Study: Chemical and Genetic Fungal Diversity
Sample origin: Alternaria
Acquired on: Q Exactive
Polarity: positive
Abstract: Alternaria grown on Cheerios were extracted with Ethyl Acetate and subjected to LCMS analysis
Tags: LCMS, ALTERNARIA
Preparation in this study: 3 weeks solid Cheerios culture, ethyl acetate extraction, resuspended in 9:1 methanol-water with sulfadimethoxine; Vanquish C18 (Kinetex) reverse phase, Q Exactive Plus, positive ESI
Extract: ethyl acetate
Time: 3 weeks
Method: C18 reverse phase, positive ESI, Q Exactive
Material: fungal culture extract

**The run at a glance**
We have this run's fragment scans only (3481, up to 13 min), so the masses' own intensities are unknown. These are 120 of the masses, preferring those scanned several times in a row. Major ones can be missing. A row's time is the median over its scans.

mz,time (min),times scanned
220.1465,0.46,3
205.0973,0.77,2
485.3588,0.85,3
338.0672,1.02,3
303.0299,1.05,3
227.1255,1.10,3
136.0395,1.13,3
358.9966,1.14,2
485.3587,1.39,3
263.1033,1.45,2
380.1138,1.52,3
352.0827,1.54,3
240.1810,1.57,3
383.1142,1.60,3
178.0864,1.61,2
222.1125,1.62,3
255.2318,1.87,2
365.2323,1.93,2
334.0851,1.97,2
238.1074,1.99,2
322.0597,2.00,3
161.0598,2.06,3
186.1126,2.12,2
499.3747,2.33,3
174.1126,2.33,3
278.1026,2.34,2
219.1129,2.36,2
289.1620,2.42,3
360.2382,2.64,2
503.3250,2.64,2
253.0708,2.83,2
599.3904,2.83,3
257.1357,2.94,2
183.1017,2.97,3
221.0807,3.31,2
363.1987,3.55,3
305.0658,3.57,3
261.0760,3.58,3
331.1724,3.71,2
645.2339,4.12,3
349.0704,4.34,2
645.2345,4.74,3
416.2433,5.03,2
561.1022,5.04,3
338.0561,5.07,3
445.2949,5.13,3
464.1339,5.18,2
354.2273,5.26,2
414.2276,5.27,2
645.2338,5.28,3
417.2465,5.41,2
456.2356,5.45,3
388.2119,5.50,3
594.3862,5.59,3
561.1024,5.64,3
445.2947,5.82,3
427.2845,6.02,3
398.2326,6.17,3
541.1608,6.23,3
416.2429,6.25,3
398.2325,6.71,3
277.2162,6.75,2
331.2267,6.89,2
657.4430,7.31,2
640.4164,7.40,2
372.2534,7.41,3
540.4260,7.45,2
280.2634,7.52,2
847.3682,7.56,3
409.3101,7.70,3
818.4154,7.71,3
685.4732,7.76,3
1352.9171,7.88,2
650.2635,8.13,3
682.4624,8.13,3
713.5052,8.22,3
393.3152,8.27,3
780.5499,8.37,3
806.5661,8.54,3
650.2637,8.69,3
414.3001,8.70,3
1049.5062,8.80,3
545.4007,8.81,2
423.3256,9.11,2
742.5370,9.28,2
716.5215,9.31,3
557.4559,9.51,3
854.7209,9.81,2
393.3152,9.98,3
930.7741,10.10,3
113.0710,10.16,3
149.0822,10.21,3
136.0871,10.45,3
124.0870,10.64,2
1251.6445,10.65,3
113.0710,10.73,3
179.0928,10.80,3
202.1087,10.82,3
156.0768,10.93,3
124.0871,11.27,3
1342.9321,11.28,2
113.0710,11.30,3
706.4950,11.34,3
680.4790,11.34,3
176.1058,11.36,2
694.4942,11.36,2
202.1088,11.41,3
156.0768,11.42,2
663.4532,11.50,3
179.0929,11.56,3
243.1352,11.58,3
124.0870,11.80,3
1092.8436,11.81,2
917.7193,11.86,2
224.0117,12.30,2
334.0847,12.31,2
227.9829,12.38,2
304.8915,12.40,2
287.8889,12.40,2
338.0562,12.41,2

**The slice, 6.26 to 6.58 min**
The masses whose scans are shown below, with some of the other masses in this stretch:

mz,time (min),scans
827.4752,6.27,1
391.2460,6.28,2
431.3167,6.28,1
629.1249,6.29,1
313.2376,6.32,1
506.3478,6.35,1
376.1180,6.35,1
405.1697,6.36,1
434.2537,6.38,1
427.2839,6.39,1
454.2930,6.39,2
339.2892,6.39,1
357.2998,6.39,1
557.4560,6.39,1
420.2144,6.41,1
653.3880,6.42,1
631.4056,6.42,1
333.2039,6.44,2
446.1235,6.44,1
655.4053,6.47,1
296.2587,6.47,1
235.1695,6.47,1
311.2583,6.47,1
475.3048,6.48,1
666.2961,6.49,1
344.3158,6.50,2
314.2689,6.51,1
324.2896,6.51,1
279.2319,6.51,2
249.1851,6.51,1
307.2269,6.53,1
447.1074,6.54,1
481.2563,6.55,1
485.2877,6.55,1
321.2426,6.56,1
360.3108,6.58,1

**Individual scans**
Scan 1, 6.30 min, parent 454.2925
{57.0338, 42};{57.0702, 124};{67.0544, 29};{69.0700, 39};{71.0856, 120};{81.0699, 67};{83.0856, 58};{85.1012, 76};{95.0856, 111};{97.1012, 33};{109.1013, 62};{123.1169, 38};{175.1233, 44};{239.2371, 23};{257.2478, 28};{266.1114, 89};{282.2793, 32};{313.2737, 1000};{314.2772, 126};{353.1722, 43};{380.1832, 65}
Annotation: lysophosphatidylethanolamine; LPE 16:0; C21H44NO7P; [M+H]+.
Peaks: 353.1722 = C15H30O7P+; 313.2737 = C19H37O3+; 109.1013 = C8H13+; 95.0856 = C7H11+; 85.1012 = C6H13+; 83.0856 = C6H11+; 81.0699 = C6H9+; 71.0856 = C5H11+; 57.0702 = C4H9+; 57.0338 = C3H5O+

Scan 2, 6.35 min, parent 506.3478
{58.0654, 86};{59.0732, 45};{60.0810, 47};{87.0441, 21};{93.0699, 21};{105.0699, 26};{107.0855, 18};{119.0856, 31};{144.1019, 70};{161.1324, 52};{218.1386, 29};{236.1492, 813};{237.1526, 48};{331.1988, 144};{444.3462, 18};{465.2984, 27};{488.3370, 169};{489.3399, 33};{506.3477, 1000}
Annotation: [M+H]+ of LDGTS 19:5, C29H47NO6 (rule-based lipid annotation).
Peaks: 506.3477 = C29H48NO6+ (precursor); 488.3370 = C29H46NO5+ loss of H2O; 236.1492 = C10H22NO5+; 161.1324 = C12H17+; 144.1019 = C7H14NO2+; 58.0654 = C3H8N+

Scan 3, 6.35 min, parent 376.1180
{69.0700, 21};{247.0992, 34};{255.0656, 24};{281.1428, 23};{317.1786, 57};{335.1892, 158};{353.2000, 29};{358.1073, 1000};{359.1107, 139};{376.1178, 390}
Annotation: Mass differences fit H2O to 358.1073. Ranked ion formulas (unconfirmed): C22H18NO5+ 0.94. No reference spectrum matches.

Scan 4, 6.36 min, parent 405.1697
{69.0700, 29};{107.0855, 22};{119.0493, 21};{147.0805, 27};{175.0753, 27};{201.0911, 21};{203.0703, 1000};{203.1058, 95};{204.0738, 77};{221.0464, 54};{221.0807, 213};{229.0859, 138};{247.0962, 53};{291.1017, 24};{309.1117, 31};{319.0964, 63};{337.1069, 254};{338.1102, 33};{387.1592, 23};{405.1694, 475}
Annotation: The ion is C25H25O5+. (p = 0.93).
Peaks: 405.1694 = C25H25O5+ (precursor); 337.1069 = C20H17O5+ loss of C5H8; 319.0964 = C20H15O4+ loss of C5H10O; 247.0962 = C14H15O4+; 229.0859 = C14H13O3+; 221.0807 = C12H13O4+; 203.1058 = C13H15O2+; 203.0703 = C12H11O3+

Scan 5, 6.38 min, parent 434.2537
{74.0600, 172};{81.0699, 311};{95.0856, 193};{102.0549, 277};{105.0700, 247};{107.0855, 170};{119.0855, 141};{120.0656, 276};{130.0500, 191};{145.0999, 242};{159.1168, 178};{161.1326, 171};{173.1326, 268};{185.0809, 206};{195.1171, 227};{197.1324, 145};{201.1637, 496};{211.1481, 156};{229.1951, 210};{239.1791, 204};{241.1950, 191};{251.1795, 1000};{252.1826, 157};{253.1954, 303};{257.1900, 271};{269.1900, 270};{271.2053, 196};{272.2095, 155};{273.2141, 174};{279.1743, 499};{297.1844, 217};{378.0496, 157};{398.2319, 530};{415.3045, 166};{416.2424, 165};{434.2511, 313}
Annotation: Tentative composition C24H36NO6+. (p = 0.63).
Peaks: 434.2511 = C24H36NO6+ (precursor); 416.2424 = C24H34NO5+ loss of H2O; 398.2319 = C24H32NO4+ loss of 2 H2O; 297.1844 = C20H25O2+; 271.2053 = C19H27O+; 269.1900 = C19H25O+; 257.1900 = C18H25O+; 253.1954 = C19H25+; 251.1795 = C19H23+; 241.1950 = C18H25+; 239.1791 = C18H23+; 229.1951 = C17H25+; 211.1481 = C16H19+; 201.1637 = C15H21+; 197.1324 = C15H17+; 195.1171 = C15H15+; 185.0809 = C9H13O4+; 173.1326 = C13H17+; 161.1326 = C12H17+; 159.1168 = C12H15+; 130.0500 = C5H8NO3+; 120.0656 = C4H10NO3+; 119.0855 = C9H11+; 107.0855 = C8H11+; 105.0700 = C8H9+; 102.0549 = C4H8NO2+; 95.0856 = C7H11+; 81.0699 = C6H9+; 74.0600 = C3H8NO+

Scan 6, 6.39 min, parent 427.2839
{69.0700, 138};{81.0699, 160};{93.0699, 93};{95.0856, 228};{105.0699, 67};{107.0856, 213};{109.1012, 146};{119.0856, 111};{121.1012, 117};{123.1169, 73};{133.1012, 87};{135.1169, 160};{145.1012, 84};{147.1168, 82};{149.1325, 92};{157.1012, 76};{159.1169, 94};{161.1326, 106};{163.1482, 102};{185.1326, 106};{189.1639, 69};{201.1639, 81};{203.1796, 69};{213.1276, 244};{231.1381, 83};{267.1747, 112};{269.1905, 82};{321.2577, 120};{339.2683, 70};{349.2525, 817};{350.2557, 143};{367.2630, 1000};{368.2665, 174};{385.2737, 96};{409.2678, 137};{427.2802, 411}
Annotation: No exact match. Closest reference: 1-Naphthalenepentanoic acid, decahydro-5-(methoxycarbonyl)-beta,5,8a-trimethyl-2-methylene-, C=C1CCC2C(C)(C(=O)OC)CCCC2(C)C1CCC(C)CC(=O)O ([M+H]+ 351.2530), shifted by +76.0313 (+C6H4). Ion C27H39O4+, neutral C27H38O4. The formula is firmer than the structure.
Peaks: 427.2802 = C27H39O4+ (precursor); 367.2630 = C25H35O2+ loss of C2H4O2; 349.2525 = C25H33O+ loss of C2H6O3; 321.2577 = C24H33+; 185.1326 = C14H17+; 163.1482 = C12H19+; 161.1326 = C12H17+; 159.1169 = C12H15+; 157.1012 = C12H13+; 149.1325 = C11H17+; 147.1168 = C11H15+; 145.1012 = C11H13+; 135.1169 = C10H15+; 133.1012 = C10H13+; 123.1169 = C9H15+; 121.1012 = C9H13+; 119.0856 = C9H11+; 109.1012 = C8H13+; 107.0856 = C8H11+; 105.0699 = C8H9+; 95.0856 = C7H11+; 93.0699 = C7H9+; 81.0699 = C6H9+

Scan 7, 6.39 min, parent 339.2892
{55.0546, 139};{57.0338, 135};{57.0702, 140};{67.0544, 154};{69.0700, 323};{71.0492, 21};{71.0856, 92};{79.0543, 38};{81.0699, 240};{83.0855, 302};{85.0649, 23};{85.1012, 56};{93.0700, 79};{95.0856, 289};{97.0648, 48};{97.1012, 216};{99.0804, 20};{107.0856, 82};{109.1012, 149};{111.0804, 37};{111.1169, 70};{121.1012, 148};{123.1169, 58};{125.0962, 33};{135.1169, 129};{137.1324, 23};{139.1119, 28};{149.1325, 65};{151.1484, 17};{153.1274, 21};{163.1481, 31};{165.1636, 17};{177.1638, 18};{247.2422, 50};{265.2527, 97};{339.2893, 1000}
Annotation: The ion is C21H39O3+. (p = 1.00). Class: Glycerolipids.
Peaks: 339.2893 = C21H39O3+ (precursor); 265.2527 = C18H33O+ loss of C3H6O2; 247.2422 = C18H31+ loss of C3H8O3; 177.1638 = C13H21+; 165.1636 = C12H21+; 163.1481 = C12H19+; 153.1274 = C10H17O+; 151.1484 = C11H19+; 149.1325 = C11H17+; 139.1119 = C9H15O+; 137.1324 = C10H17+; 135.1169 = C10H15+; 125.0962 = C8H13O+; 123.1169 = C9H15+; 121.1012 = C9H13+; 111.1169 = C8H15+; 111.0804 = C7H11O+; 109.1012 = C8H13+; 107.0856 = C8H11+; 99.0804 = C6H11O+; 97.1012 = C7H13+; 97.0648 = C6H9O+; 95.0856 = C7H11+; 93.0700 = C7H9+; 85.1012 = C6H13+; 85.0649 = C5H9O+; 83.0855 = C6H11+; 81.0699 = C6H9+; 79.0543 = C6H7+; 71.0856 = C5H11+; 71.0492 = C4H7O+; 69.0700 = C5H9+; 67.0544 = C5H7+; 57.0702 = C4H9+; 57.0338 = C3H5O+; 55.0546 = C4H7+

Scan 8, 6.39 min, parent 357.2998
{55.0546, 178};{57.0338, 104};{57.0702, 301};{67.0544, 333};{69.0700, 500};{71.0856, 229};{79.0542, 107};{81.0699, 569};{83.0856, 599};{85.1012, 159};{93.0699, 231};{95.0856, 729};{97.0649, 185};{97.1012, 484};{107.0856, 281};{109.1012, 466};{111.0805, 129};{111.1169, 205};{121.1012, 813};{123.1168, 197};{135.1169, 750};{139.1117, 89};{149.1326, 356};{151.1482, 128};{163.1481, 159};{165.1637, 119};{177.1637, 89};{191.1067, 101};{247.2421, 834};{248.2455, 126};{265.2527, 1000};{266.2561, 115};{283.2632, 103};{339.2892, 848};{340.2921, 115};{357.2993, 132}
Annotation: C21H40O4, seen as [M+H]+: MG 18:1. Compound class: monoacylglycerol.
Peaks: 357.2993 = C21H41O4+ (precursor); 339.2892 = C21H39O3+ loss of H2O; 283.2632 = C18H35O2+ loss of C3H6O2; 265.2527 = C18H33O+ loss of C3H8O3; 247.2421 = C18H31+; 177.1637 = C13H21+; 165.1637 = C12H21+; 163.1481 = C12H19+; 151.1482 = C11H19+; 149.1326 = C11H17+; 139.1117 = C9H15O+; 135.1169 = C10H15+; 123.1168 = C9H15+; 121.1012 = C9H13+; 111.1169 = C8H15+; 111.0805 = C7H11O+; 109.1012 = C8H13+; 107.0856 = C8H11+; 97.1012 = C7H13+; 97.0649 = C6H9O+; 95.0856 = C7H11+; 93.0699 = C7H9+; 85.1012 = C6H13+; 83.0856 = C6H11+; 81.0699 = C6H9+; 79.0542 = C6H7+; 71.0856 = C5H11+; 69.0700 = C5H9+; 67.0544 = C5H7+; 57.0702 = C4H9+; 57.0338 = C3H5O+; 55.0546 = C4H7+

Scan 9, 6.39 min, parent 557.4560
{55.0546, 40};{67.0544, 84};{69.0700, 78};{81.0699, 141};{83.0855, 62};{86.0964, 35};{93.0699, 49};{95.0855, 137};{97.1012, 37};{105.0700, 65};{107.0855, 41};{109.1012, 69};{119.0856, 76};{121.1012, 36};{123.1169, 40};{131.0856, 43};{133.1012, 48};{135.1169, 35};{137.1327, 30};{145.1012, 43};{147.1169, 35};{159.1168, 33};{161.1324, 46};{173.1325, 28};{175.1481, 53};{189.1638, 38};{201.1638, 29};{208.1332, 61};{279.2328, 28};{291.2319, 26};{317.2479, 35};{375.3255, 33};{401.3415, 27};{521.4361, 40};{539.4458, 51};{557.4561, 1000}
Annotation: The ion is best explained as C36H61O4+.
Peaks: 557.4561 = C36H61O4+ (precursor); 539.4458 = C36H59O3+ loss of H2O; 521.4361 = C36H57O2+ loss of 2 H2O; 401.3415 = C27H45O2+; 375.3255 = C25H43O2+; 317.2479 = C21H33O2+; 291.2319 = C19H31O2+; 279.2328 = C18H31O2+; 201.1638 = C15H21+; 189.1638 = C14H21+; 175.1481 = C13H19+; 173.1325 = C13H17+; 161.1324 = C12H17+; 159.1168 = C12H15+; 147.1169 = C11H15+; 145.1012 = C11H13+; 137.1327 = C10H17+; 135.1169 = C10H15+; 133.1012 = C10H13+; 131.0856 = C10H11+; 123.1169 = C9H15+; 121.1012 = C9H13+; 119.0856 = C9H11+; 109.1012 = C8H13+; 107.0855 = C8H11+; 105.0700 = C8H9+; 97.1012 = C7H13+; 95.0855 = C7H11+; 93.0699 = C7H9+; 83.0855 = C6H11+; 81.0699 = C6H9+; 69.0700 = C5H9+; 67.0544 = C5H7+; 55.0546 = C4H7+

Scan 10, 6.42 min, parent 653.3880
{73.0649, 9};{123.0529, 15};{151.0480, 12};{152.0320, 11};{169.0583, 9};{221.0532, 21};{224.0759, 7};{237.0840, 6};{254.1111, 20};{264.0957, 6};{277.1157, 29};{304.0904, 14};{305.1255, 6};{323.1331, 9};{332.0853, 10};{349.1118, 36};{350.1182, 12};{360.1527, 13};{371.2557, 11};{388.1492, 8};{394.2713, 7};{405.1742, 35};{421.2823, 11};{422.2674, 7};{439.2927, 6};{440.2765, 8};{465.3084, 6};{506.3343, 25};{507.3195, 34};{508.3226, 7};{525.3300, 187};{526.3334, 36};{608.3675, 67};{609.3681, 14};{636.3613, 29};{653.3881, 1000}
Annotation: Ion C34H54N4NaO7+, likely [M+Na]+ of C34H54N4O7; structure open. (p = 1.00).
Peaks: 653.3881 = C34H54N4NaO7+ (precursor); 636.3613 = C34H51N3NaO7+ loss of NH3; 608.3675 = C33H51N3NaO6+ loss of CH3NO; 506.3343 = C29H45N3NaO3+; 405.1742 = C17H26N4NaO6+; 371.2557 = C22H36NaO3+; 360.1527 = C16H23N3NaO5+; 350.1182 = C24H16NO2+; 349.1118 = C13H18N4NaO6+; 332.0853 = C13H15N3NaO6+; 323.1331 = C12H20N4NaO5+; 304.0904 = C12H15N3NaO5+; 277.1157 = C12H18N2NaO4+; 254.1111 = C9H17N3NaO4+; 221.0532 = C8H10N2NaO4+; 169.0583 = C5H10N2NaO3+; 152.0320 = C5H7NNaO3+; 151.0480 = C5H8N2NaO2+; 123.0529 = C4H8N2NaO+; 73.0649 = C4H9O+

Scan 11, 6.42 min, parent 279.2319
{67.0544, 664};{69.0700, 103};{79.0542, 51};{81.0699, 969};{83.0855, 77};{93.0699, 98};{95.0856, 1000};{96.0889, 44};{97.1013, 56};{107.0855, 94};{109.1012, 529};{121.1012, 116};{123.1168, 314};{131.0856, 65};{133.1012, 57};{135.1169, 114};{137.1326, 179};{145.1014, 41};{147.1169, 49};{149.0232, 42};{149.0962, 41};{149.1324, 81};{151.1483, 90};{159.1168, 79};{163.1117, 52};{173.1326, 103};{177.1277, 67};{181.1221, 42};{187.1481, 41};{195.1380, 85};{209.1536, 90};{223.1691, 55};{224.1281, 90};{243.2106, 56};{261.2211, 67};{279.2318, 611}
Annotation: The ion is C18H31O2+. (p = 1.00). Class: Fatty Acyls.
Peaks: 279.2318 = C18H31O2+ (precursor); 261.2211 = C18H29O+ loss of H2O; 243.2106 = C18H27+ loss of 2 H2O; 223.1691 = C14H23O2+ loss of C4H8; 209.1536 = C13H21O2+ loss of C5H10; 195.1380 = C12H19O2+ loss of C6H12; 181.1221 = C11H17O2+ loss of C7H14; 177.1277 = C12H17O+; 163.1117 = C11H15O+; 151.1483 = C11H19+; 149.1324 = C11H17+; 149.0962 = C10H13O+; 147.1169 = C11H15+; 145.1014 = C11H13+; 137.1326 = C10H17+; 135.1169 = C10H15+; 133.1012 = C10H13+; 131.0856 = C10H11+; 123.1168 = C9H15+; 121.1012 = C9H13+; 109.1012 = C8H13+; 107.0855 = C8H11+; 97.1013 = C7H13+; 95.0856 = C7H11+; 93.0699 = C7H9+; 83.0855 = C6H11+; 81.0699 = C6H9+; 79.0542 = C6H7+; 69.0700 = C5H9+; 67.0544 = C5H7+

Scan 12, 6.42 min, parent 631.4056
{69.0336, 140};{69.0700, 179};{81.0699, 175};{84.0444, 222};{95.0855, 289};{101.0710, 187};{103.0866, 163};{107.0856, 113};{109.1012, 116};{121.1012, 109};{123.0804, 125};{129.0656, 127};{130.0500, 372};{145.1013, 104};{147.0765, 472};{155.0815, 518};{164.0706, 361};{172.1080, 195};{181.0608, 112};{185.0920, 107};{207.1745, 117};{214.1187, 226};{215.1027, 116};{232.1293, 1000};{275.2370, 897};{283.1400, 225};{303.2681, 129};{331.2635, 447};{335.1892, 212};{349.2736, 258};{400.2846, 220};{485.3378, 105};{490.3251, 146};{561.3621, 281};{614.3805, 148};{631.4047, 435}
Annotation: Comes out with scan 10, and together they fit one molecule, C34H54N4O7, as [M+Na]+ there and [M+H]+ here. So this ion is probably C34H55N4O7+.
Peaks: 631.4047 = C34H55N4O7+ (precursor); 614.3805 = C34H52N3O7+ loss of NH3; 485.3378 = C29H45N2O4+; 400.2846 = C25H38NO3+; 349.2736 = C22H37O3+; 335.1892 = C22H25NO2+•; 331.2635 = C22H35O2+; 303.2681 = C21H35O+; 283.1400 = C12H19N4O4+; 275.2370 = C19H31O+; 232.1293 = C9H18N3O4+; 215.1027 = C9H15N2O4+; 214.1187 = C9H16N3O3+; 207.1745 = C14H23O+; 185.0920 = C8H13N2O3+; 181.0608 = C8H9N2O3+; 172.1080 = C7H14N3O2+; 164.0706 = C9H10NO2+; 155.0815 = C7H11N2O2+; 147.0765 = C5H11N2O3+; 145.1013 = C11H13+; 130.0500 = C5H8NO3+; 129.0656 = C5H9N2O2+; 123.0804 = C8H11O+; 121.1012 = C9H13+; 109.1012 = C8H13+; 107.0856 = C8H11+; 103.0866 = C4H11N2O+; 101.0710 = C4H9N2O+; 95.0855 = C7H11+; 84.0444 = C4H6NO+; 81.0699 = C6H9+; 69.0700 = C5H9+; 69.0336 = C4H5O+
Candidates for C34H54N4O7 [M+H]+, with the chance of each: C=C1NC(=O)C(C)C(CCC(C)C(=O)C=CC(C)=CCCC(C)CCCC)OC(=O)C(CCC(N)=O)NC(=O)C(C)CNC1=O (in silico): 13%; other: 87%

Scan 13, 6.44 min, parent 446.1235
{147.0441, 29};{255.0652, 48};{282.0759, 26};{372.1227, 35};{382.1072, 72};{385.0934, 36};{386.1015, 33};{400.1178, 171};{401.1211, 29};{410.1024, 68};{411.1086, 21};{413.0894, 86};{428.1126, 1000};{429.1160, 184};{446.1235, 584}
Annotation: Ion C25H20NO7+, likely [M+H]+ of C25H19NO7; structure open. (p = 0.96).
Peaks: 446.1235 = C25H20NO7+ (precursor); 428.1126 = C25H18NO6+ loss of H2O; 410.1024 = C25H16NO5+ loss of 2 H2O; 400.1178 = C24H18NO5+ loss of CH2O2; 382.1072 = C24H16NO4+ loss of CH2O2 + H2O; 255.0652 = C15H11O4+

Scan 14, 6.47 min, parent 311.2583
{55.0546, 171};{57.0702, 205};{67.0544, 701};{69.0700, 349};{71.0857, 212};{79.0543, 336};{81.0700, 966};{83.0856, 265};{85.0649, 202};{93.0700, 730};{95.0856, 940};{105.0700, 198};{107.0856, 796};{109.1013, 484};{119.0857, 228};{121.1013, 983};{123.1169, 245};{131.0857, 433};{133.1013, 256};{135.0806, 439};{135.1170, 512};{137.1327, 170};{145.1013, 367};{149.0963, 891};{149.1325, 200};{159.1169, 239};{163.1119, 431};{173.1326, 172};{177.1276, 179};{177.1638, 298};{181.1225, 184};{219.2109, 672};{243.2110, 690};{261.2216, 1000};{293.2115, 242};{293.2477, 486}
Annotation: Level 3: related to the [M+H]+ ion of Protolichesterinic acid, C=C1C(=O)OC(CCCCCCCCCCCCC)C1C(=O)O, with +H2 -O (-13.9793 Da). Ion C19H35O3+, neutral C19H34O3. Likely change: a carbonyl reduced to CH2. The scaffold is a hypothesis.
Peaks: 293.2477 = C19H33O2+ loss of H2O; 261.2216 = C18H29O+; 243.2110 = C18H27+; 163.1119 = C11H15O+; 159.1169 = C12H15+; 149.1325 = C11H17+; 149.0963 = C10H13O+; 145.1013 = C11H13+; 137.1327 = C10H17+; 135.1170 = C10H15+; 135.0806 = C9H11O+; 133.1013 = C10H13+; 131.0857 = C10H11+; 121.1013 = C9H13+; 119.0857 = C9H11+; 109.1013 = C8H13+; 107.0856 = C8H11+; 105.0700 = C8H9+; 95.0856 = C7H11+; 93.0700 = C7H9+; 83.0856 = C6H11+; 81.0700 = C6H9+; 79.0543 = C6H7+; 71.0857 = C5H11+; 69.0700 = C5H9+; 67.0544 = C5H7+; 57.0702 = C4H9+; 55.0546 = C4H7+

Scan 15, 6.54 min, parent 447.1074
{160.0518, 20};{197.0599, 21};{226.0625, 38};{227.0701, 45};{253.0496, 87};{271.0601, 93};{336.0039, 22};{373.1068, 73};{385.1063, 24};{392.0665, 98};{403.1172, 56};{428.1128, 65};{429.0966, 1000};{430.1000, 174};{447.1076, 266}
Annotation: Ion C25H19O8+, likely [M+H]+ of C25H18O8; structure open. (p = 0.95).
Peaks: 447.1076 = C25H19O8+ (precursor); 429.0966 = C25H17O7+ loss of H2O; 403.1172 = C24H19O6+ loss of CO2; 373.1068 = C23H17O5+ loss of C2H2O3; 271.0601 = C15H11O5+; 253.0496 = C15H9O4+; 227.0701 = C14H11O3+

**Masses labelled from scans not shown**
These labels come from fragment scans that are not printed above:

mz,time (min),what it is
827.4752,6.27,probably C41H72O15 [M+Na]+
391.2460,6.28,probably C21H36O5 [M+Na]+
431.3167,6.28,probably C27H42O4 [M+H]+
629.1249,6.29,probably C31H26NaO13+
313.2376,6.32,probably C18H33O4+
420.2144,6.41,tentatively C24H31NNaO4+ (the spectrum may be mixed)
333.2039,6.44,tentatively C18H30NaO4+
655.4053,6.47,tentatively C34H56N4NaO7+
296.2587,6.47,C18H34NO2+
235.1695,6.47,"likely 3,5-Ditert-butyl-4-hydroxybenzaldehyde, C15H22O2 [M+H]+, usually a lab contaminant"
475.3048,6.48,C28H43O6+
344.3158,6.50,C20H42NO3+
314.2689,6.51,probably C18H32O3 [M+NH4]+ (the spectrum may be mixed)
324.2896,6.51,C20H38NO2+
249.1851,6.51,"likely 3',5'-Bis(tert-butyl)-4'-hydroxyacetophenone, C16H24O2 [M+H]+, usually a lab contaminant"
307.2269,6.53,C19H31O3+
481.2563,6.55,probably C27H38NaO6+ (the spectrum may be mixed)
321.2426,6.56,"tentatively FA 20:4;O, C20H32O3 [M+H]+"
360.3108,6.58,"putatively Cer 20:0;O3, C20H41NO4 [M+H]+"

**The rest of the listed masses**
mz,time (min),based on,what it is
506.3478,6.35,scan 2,"LDGTS 19:5, C29H47NO6 [M+H]+"
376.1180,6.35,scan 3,unassigned
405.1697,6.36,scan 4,C25H25O5+
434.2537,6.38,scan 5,tentatively C24H36NO6+
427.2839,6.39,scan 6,probably C27H38O4 [M+H]+
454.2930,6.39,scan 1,"LPE 16:0, C21H44NO7P [M+H]+"
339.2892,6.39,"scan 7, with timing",probably [M+H-H2O]+ of the molecule that gives 357.2998 (putatively MG 18:1)
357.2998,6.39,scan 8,"putatively MG 18:1, C21H40O4 [M+H]+"
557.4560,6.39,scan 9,C36H61O4+
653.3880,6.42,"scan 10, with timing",probably [M+Na]+ of the molecule that gives 631.4056 (C34H54N4O7)
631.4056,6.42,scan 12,probably C34H54N4O7 [M+H]+
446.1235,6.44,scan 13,probably C25H19NO7 [M+H]+
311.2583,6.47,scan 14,probably C19H34O3 [M+H]+
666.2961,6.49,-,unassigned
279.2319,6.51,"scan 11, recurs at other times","C18H31O2+ (perhaps background, or a peak's tail)"
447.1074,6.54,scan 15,probably C25H18O8 [M+H]+
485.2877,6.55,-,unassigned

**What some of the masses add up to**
- At 6.39 min, 2 masses probably come from one molecule, putatively MG 18:1 (C21H40O4): 357.2998 [M+H]+ and 339.2892 [M+H-H2O]+.
- At 6.42 min, 2 masses probably come from one molecule, C34H54N4O7: 631.4056 [M+H]+ and 653.3880 [M+Na]+.